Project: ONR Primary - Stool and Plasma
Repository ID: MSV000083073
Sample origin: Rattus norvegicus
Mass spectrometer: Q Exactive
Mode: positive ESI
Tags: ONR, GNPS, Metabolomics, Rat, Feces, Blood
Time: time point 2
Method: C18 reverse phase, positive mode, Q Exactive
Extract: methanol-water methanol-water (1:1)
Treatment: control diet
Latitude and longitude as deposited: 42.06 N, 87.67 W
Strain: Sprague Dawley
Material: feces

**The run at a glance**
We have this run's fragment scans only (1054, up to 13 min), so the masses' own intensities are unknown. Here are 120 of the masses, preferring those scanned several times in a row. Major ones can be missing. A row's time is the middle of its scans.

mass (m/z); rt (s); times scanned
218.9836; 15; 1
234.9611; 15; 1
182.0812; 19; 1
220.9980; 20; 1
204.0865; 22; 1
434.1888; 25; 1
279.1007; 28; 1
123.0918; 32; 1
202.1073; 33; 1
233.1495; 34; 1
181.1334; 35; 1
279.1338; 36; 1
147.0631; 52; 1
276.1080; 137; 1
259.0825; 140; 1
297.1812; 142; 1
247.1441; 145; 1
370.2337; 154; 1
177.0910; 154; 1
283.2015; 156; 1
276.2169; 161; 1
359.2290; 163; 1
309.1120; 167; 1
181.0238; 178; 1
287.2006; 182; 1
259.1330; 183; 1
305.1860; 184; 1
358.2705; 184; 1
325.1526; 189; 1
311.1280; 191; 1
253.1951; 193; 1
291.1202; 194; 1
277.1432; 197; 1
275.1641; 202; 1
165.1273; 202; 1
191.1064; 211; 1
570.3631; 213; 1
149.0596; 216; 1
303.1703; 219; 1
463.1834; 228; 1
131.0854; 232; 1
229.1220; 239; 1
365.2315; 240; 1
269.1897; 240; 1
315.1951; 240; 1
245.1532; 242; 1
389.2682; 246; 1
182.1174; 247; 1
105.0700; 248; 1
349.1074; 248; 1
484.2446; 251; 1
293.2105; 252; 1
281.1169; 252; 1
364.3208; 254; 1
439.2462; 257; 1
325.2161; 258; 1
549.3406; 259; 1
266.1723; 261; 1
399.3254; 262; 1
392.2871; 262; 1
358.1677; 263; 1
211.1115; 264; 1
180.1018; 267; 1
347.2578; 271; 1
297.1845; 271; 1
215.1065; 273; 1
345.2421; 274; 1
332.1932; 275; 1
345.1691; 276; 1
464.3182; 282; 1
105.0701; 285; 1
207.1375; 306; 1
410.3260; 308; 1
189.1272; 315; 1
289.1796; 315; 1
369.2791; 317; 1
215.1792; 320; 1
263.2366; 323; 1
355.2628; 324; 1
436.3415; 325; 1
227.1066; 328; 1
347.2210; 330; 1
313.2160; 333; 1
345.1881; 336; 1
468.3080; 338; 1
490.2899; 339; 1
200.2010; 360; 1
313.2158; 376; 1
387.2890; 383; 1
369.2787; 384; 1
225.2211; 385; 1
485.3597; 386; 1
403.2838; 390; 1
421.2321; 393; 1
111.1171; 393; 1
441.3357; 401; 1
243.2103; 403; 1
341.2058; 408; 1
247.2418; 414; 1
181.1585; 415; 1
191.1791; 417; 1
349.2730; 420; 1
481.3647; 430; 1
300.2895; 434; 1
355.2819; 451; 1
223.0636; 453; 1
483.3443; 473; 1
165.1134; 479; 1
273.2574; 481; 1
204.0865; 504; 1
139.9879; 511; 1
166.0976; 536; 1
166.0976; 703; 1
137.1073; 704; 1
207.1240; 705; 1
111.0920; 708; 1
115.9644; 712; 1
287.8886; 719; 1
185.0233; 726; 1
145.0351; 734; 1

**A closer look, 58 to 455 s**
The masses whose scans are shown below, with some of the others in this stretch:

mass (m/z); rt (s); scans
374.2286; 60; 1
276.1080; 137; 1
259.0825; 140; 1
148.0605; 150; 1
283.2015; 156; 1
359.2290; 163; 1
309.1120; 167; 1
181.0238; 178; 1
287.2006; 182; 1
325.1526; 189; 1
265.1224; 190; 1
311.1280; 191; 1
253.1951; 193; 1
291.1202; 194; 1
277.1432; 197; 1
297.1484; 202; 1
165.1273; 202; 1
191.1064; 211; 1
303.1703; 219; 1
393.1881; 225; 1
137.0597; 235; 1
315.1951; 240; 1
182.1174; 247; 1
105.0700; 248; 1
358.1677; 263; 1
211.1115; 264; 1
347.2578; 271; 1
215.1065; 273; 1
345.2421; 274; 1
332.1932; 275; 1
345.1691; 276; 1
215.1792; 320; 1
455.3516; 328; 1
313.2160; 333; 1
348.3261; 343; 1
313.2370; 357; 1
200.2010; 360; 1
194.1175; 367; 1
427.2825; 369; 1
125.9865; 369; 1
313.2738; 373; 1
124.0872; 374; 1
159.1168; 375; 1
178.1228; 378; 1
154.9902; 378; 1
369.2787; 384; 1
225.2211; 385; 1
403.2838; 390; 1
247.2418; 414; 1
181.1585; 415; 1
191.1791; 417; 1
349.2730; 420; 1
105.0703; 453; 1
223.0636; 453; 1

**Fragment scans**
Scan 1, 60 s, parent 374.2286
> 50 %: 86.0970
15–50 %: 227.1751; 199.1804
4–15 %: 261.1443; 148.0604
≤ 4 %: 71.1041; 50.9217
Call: Tentatively Ile-Ile-Glu, CCC(C)C(N)C(=O)NC(C(=O)NC(CCC(=O)O)C(=O)O)C(C)CC or a related isomer (C17H31N3O6, [M+H]+).
Assigned peaks: 261.1443 C11H21N2O5+; 227.1751 C12H23N2O2+; 199.1804 C11H23N2O+; 148.0604 C5H10NO4+; 86.0970 C5H12N+
Chance of each structure for C17H31N3O6 [M+H]+: 0.16 Ile-Ile-Glu, CCC(C)C(N)C(=O)NC(C(=O)NC(CCC(=O)O)C(=O)O)C(C)CC; 0.10 Leu-Leu-Glu, CC(C)CC(N)C(=O)NC(CC(C)C)C(=O)NC(CCC(=O)O)C(=O)O; 0.07 Ile-Leu-Glu, CCC(C)C(N)C(=O)NC(CC(C)C)C(=O)NC(CCC(=O)O)C(=O)O; 0.05 Leu-Ile-Glu, CCC(C)C(NC(=O)C(N)CC(C)C)C(=O)NC(CCC(=O)O)C(=O)O; 0.62 not listed

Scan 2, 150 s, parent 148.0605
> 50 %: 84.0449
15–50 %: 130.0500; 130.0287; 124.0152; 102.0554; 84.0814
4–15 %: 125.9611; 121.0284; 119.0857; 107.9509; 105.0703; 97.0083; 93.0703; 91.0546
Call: [M+H]+ of C5H9NO4, probably glutamic acid, NC(CCC(=O)O)C(=O)O.
Assigned peaks: 130.0500 C5H8NO3+ loss of H2O; 102.0554 C4H8NO2+ loss of CH2O2; 84.0449 C4H6NO+ loss of CH2O2 + H2O
Chance of each structure for C5H9NO4 [M+H]+: 0.74 glutamic acid, NC(CCC(=O)O)C(=O)O; 0.04 4-amino-4-formyloxybutanoic acid, NC(CCC(=O)O)OC=O; 0.22 not listed

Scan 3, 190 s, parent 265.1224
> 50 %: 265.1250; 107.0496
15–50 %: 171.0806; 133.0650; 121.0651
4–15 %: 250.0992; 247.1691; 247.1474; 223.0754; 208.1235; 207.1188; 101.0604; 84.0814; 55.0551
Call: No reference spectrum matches. Formula candidates: C18H17O2+ 0.75. If C18H17O2+: assigned product ions: 223.0754 C15H11O2+, 171.0806 C12H11O+, 133.0650 C9H9O+, 121.0651 C8H9O+, 107.0496 C7H7O+, 101.0604 C5H9O2+, 55.0551 C4H7+. Precursor loses C3H6 to 223.0754.

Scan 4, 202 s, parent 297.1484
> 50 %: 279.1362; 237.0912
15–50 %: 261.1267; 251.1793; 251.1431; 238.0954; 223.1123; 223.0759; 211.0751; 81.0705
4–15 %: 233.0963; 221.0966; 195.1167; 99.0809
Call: Composition C19H21O3+; not identified further. A better scan would help confirm this.
Assigned peaks: 251.1431 C18H19O+ loss of CH2O2; 237.0912 C16H13O2+ loss of C3H8O; 233.0963 C17H13O+; 223.1123 C16H15O+ loss of C3H6O2; 223.0759 C15H11O2+ loss of C4H10O; 221.0966 C16H13O+ loss of C3H8O2; 211.0751 C14H11O2+ loss of C5H10O; 195.1167 C15H15+; 99.0809 C6H11O+; 81.0705 C6H9+
Chance of each structure for C19H20O3 [M+H]+: 0.17 Platyphyllenone, O=C(C=CCCc1ccc(O)cc1)CCc1ccc(O)cc1; 0.83 not listed

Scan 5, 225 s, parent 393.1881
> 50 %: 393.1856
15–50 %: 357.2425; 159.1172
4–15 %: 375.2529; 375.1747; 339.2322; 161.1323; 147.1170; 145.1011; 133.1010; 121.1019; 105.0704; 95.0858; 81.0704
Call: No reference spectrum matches. No confident formula. Low-mass fragments fit 161.1323 C12H17+, 159.1172 C12H15+, 147.1170 C11H15+, 145.1011 C11H13+, 133.1010 C10H13+, 121.1019 C9H13+, 105.0704 C8H9+, 95.0858 C7H11+, 81.0704 C6H9+.

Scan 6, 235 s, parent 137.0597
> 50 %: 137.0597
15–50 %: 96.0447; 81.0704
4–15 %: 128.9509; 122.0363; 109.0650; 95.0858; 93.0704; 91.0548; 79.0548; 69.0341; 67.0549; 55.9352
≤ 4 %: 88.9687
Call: Composition C8H9O2+; not identified further.
Assigned peaks: 137.0597 C8H9O2+ precursor; 122.0363 C7H6O2+•; 109.0650 C7H9O+ loss of CO; 93.0704 C7H9+ loss of CO2; 91.0548 C7H7+ loss of CH2O2; 81.0704 C6H9+ loss of C2O2; 79.0548 C6H7+ loss of C2H2O2; 69.0341 C4H5O+ loss of C4H4O; 67.0549 C5H7+ loss of C3H2O2

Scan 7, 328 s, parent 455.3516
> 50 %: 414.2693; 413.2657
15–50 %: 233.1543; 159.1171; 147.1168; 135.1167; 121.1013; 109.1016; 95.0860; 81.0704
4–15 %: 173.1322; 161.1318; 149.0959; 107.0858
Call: Likely formula C30H46O3 ([M+H]+, ion C30H47O3+).
Assigned peaks: 233.1543 C15H21O2+; 173.1322 C13H17+; 161.1318 C12H17+; 159.1171 C12H15+; 149.0959 C10H13O+; 147.1168 C11H15+; 135.1167 C10H15+; 121.1013 C9H13+; 109.1016 C8H13+; 107.0858 C8H11+; 95.0860 C7H11+; 81.0704 C6H9+

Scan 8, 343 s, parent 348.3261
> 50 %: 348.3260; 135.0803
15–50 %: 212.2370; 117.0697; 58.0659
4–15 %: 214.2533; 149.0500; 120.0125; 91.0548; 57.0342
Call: Likely CCCCCCCCCCCC[N+](C)(C)C(C)C(O)c1ccccc1 or a close isomer (C23H42NO, [M]+).
Assigned peaks: 348.3260 C23H42NO+ precursor; 214.2533 C14H32N+; 212.2370 C14H30N+; 135.0803 C9H11O+; 117.0697 C9H9+; 91.0548 C7H7+; 58.0659 C3H8N+; 57.0342 C3H5O+

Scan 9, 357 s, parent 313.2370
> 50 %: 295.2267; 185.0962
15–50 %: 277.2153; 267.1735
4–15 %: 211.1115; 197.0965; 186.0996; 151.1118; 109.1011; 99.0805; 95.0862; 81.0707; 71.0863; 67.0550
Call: Ion formula probably C18H33O4+.

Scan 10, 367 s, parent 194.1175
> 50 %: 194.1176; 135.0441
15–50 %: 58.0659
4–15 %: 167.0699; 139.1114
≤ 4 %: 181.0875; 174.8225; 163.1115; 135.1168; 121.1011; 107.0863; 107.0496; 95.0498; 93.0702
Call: [M]+ of C11H16NO2; best candidate, uncertain: (4-carboxyphenyl)methyl-trimethylazanium, C[N+](C)(C)Cc1ccc(C(=O)O)cc1.
Assigned peaks: 194.1176 C11H16NO2+ precursor; 139.1114 C9H15O+ loss of C2HNO; 135.0441 C8H7O2+ loss of C3H9N; 107.0496 C7H7O+ loss of C4H9NO; 58.0659 C3H8N+
Chance of each structure for C11H16NO2 [M]+: 0.55 (4-carboxyphenyl)methyl-trimethylazanium, C[N+](C)(C)Cc1ccc(C(=O)O)cc1; 0.06 (3-carboxyphenyl)methyl-trimethylazanium, C[N+](C)(C)Cc1cccc(C(=O)O)c1; 0.39 not listed

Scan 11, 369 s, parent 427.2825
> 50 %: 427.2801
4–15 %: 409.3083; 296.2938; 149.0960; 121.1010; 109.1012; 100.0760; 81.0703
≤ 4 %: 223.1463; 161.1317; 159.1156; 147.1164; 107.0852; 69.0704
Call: Likely formula C25H40O4 ([M+Na]+, ion C25H40NaO4+). A better scan would help confirm this.
Assigned peaks: 427.2801 C25H40NaO4+ precursor; 149.0960 C10H13O+; 147.1164 C11H15+; 121.1010 C9H13+; 109.1012 C8H13+; 107.0852 C8H11+; 81.0703 C6H9+; 69.0704 C5H9+

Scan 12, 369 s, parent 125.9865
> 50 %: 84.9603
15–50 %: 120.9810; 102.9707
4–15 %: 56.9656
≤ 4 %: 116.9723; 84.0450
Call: Probably not a sample metabolite as such: calcium adduct ion, CaC3H4NO2+.

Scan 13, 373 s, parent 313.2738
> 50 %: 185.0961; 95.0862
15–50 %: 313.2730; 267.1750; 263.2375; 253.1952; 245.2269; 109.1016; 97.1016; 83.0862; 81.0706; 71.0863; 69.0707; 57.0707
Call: Composition C19H37O3+; not identified further.
Assigned peaks: 313.2730 C19H37O3+ precursor; 263.2375 C18H31O+; 245.2269 C18H29+; 109.1016 C8H13+; 97.1016 C7H13+; 95.0862 C7H11+; 83.0862 C6H11+; 81.0706 C6H9+; 71.0863 C5H11+; 69.0707 C5H9+; 57.0707 C4H9+

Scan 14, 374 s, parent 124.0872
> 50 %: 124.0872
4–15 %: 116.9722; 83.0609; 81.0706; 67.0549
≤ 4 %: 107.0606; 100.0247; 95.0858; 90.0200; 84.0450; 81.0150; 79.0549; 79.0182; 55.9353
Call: Composition C6H10N3+; not identified further.

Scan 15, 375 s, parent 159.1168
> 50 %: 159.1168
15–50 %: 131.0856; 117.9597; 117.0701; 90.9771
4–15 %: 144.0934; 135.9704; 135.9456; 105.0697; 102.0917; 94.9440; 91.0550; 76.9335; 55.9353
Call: Composition C12H15+; not identified further. A better scan would help confirm this.

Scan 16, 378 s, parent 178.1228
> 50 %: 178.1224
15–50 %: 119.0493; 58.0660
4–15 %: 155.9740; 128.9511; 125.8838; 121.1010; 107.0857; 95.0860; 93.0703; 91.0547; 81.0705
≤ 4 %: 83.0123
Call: Likely formula C11H16NO ([M]+, ion C11H16NO+).
Assigned peaks: 178.1224 C11H16NO+ precursor; 121.1010 C9H13+ loss of C2H3NO; 119.0493 C8H7O+ loss of C3H9N; 107.0857 C8H11+ loss of C3H5NO; 95.0860 C7H11+ loss of C4H5NO; 93.0703 C7H9+ loss of C4H7NO; 91.0547 C7H7+ loss of C4H9NO; 81.0705 C6H9+ loss of C5H7NO; 58.0660 C3H8N+
Chance of each structure for C11H16NO [M]+: 0.35 (2-formylphenyl)methyl-trimethylazanium, C[N+](C)(C)Cc1ccccc1C=O; 0.14 trimethyl(phenacyl)azanium, C[N+](C)(C)CC(=O)c1ccccc1; 0.12 (3-formylphenyl)methyl-trimethylazanium, C[N+](C)(C)Cc1cccc(C=O)c1; 0.10 (4-formylphenyl)methyl-trimethylazanium, C[N+](C)(C)Cc1ccc(C=O)cc1; 0.29 not listed

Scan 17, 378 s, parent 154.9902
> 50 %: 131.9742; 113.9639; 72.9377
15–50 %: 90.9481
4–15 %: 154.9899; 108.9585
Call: Reads as inorganic or metal-containing ion.

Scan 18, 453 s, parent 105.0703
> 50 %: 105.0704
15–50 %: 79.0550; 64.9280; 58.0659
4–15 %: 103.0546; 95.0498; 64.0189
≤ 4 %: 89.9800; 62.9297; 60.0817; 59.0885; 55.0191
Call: Composition C8H9+; not identified further.

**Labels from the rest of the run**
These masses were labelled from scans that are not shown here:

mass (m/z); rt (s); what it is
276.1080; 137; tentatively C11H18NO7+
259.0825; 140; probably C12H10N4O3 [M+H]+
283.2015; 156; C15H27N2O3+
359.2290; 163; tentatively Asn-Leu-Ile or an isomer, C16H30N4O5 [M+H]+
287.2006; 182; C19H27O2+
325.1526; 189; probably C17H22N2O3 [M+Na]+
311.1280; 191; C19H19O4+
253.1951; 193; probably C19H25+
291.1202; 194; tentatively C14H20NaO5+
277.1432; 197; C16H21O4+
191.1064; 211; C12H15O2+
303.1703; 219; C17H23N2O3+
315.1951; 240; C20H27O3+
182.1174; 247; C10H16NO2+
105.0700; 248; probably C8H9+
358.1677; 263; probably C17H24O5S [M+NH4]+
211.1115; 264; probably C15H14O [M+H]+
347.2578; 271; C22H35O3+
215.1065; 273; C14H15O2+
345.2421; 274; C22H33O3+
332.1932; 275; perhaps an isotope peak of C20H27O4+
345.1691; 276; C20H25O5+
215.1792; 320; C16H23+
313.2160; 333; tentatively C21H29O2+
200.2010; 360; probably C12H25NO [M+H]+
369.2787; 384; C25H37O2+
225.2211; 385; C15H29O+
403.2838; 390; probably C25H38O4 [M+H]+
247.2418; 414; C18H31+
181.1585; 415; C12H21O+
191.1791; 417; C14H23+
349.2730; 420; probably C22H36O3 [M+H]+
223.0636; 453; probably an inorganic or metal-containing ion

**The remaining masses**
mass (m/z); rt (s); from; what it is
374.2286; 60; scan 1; tentatively Ile-Ile-Glu or an isomer, C17H31N3O6 [M+H]+
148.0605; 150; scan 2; likely glutamic acid, C5H9NO4 [M+H]+
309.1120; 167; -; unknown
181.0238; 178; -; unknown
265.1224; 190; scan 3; unknown
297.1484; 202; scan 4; probably C19H21O3+
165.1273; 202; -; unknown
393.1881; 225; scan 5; unknown
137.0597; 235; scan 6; C8H9O2+
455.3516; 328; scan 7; probably C30H46O3 [M+H]+
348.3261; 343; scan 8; likely CCCCCCCCCCCC[N+](C)(C)C(C)C(O)c1ccccc1 or an isomer, C23H42NO [M]+, usually a lab contaminant
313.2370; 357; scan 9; tentatively C18H33O4+
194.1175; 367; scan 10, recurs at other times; tentatively (4-carboxyphenyl)methyl-trimethylazanium, C11H16NO2 [M]+, usually a lab contaminant (perhaps background, or a peak's tail)
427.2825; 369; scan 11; probably C25H40O4 [M+Na]+
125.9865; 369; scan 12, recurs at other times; probably a calcium adduct ion (perhaps background, or a peak's tail)
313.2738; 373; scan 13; C19H37O3+
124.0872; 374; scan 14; probably C6H10N3+
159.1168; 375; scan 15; probably C12H15+
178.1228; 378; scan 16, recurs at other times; probably C11H16NO [M]+ (perhaps background, or a peak's tail)
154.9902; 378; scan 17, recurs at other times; probably an inorganic or metal-containing ion (perhaps background, or a peak's tail)
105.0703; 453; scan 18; probably C8H9+